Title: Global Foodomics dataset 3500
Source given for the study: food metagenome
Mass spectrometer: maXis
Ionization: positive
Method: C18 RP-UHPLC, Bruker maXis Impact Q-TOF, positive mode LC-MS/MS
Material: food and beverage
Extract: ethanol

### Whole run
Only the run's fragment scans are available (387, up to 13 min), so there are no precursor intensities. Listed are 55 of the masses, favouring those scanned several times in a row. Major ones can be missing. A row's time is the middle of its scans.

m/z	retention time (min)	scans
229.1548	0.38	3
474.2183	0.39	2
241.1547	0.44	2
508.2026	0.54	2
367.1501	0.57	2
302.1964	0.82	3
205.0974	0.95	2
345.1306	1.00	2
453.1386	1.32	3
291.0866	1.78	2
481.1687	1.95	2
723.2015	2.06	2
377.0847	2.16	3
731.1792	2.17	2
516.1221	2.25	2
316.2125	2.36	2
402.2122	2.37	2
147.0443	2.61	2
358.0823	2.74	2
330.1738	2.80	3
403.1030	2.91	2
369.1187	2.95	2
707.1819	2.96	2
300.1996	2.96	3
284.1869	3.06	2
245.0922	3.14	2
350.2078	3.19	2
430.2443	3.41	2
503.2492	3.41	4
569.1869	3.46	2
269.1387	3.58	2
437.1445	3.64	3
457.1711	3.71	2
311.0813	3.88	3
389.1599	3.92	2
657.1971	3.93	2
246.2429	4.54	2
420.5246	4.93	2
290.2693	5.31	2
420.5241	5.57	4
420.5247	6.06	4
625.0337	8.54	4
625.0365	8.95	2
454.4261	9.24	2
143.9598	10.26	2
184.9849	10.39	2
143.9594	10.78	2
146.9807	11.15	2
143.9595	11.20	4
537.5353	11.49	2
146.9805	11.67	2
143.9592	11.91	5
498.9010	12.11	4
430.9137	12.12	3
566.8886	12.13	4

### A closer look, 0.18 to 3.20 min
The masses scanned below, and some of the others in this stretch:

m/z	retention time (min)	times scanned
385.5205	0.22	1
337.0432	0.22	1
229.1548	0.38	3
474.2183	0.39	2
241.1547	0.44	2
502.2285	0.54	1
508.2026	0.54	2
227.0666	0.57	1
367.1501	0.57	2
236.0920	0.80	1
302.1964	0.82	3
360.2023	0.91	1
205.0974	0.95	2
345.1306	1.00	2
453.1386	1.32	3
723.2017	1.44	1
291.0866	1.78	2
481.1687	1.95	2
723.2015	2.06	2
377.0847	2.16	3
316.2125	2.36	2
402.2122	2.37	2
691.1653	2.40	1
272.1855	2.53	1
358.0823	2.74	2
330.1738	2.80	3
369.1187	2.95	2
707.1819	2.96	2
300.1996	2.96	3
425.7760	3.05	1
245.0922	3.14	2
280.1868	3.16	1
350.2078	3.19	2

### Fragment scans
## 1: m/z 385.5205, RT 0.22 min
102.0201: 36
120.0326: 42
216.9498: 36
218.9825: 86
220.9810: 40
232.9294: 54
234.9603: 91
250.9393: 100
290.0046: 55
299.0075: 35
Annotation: Reads as inorganic or metal-containing ion.

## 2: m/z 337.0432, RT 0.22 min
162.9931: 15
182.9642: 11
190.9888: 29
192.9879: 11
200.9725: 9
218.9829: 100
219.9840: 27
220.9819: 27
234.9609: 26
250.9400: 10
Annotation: Reads as inorganic or metal-containing ion.

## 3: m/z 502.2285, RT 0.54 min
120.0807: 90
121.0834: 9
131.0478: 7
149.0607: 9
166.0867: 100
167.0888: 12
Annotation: Low-mass fragments fit 166.0867 C9H12NO2+, 120.0807 C8H10N+. Possible markers: 120.0807 (phenylalanine immonium).

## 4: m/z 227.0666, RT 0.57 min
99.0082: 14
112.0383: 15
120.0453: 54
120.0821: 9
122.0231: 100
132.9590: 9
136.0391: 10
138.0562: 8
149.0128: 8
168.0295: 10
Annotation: Likely formula C9H10N2O5 ([M+H]+, ion C9H11N2O5+).
Peaks: m/z 168.0295 C7H6NO4+; m/z 136.0391 C7H6NO2+; m/z 122.0231 C6H4NO2+; m/z 120.0453 C7H6NO+; m/z 99.0082 C4H3O3+

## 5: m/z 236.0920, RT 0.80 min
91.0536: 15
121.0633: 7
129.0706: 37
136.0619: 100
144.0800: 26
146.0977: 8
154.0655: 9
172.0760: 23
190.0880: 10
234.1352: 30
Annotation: Tentative composition C12H14NO4+.

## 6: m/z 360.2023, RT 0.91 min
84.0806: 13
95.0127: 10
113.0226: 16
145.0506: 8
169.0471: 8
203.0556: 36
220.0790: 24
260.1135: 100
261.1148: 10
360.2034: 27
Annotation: Low-mass fragments fit 145.0506 C7H5N4+, 95.0127 C5H3O2+, 84.0806 C5H10N+.

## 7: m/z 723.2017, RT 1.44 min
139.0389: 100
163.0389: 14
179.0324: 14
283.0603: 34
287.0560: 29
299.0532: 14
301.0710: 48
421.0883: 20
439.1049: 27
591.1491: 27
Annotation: Low-mass fragments fit 139.0389 C7H7O3+.

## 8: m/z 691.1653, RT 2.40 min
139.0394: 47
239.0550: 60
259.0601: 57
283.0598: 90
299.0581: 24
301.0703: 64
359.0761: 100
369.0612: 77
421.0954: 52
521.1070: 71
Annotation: Likely formula C35H30O15 ([M+H]+, ion C35H31O15+).
Peaks: m/z 369.0612 C19H13O8+; m/z 359.0761 C18H15O8+; m/z 301.0703 C16H13O6+; m/z 283.0598 C16H11O5+; m/z 259.0601 C14H11O5+; m/z 239.0550 C11H11O6+; m/z 139.0394 C7H7O3+

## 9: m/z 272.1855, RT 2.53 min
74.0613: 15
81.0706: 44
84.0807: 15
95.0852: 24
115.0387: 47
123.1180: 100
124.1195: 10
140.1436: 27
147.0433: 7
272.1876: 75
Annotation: Tentatively COC(=O)CCC(=O)OC1CC(C)(C)NC(C)(C)C1 or a related isomer (C14H25NO4, [M+H]+).
Peaks: m/z 272.1876 C14H26NO4+ precursor; m/z 147.0433 C9H7O2+; m/z 140.1436 C9H18N+; m/z 123.1180 C9H15+; m/z 115.0387 C5H7O3+; m/z 95.0852 C7H11+; m/z 84.0807 C5H10N+; m/z 81.0706 C6H9+
Possible structures for C14H25NO4 [M+H]+ (probability): COC(=O)CCC(=O)OC1CC(C)(C)NC(C)(C)C1 (38%); CC1(C)CC(OC(=O)CCCC(=O)O)CC(C)(C)N1 (37%); not listed (25%)

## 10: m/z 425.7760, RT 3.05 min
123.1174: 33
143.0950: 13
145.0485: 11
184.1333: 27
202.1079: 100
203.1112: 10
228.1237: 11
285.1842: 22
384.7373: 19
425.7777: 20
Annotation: Low-mass fragments fit 123.1174 C9H15+.

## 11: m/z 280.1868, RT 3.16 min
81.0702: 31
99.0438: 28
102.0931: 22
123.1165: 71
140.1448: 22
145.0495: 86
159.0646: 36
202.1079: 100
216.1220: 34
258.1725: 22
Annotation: Low-mass fragments fit 123.1165 C9H15+, 99.0438 C5H7O2+, 81.0702 C6H9+.

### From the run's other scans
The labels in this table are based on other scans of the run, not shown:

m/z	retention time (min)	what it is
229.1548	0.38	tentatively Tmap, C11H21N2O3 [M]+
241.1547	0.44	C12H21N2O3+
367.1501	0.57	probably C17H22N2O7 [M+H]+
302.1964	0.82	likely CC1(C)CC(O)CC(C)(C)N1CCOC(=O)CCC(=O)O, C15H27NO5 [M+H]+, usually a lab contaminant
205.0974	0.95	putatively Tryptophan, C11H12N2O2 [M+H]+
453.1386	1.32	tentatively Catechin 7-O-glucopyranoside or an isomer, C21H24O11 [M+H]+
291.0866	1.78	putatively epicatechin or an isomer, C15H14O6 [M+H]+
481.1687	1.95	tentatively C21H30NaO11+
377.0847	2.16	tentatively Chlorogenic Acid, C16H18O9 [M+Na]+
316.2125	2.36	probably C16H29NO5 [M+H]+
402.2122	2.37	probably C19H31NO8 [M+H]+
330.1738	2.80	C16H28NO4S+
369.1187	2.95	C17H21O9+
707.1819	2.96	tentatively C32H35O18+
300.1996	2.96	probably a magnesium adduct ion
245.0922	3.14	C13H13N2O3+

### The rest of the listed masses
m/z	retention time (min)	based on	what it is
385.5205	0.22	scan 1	probably an inorganic or metal-containing ion
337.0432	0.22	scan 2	probably an inorganic or metal-containing ion
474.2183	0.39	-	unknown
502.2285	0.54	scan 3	unknown
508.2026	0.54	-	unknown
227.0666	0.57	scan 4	probably C9H10N2O5 [M+H]+
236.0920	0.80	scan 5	tentatively C12H14NO4+
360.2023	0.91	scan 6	unknown
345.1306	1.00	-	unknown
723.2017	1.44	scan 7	unknown
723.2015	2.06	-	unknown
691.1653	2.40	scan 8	probably C35H30O15 [M+H]+
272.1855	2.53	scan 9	tentatively COC(=O)CCC(=O)OC1CC(C)(C)NC(C)(C)C1 or an isomer, C14H25NO4 [M+H]+, usually a lab contaminant
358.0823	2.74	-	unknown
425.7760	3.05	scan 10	unknown
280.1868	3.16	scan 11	unknown
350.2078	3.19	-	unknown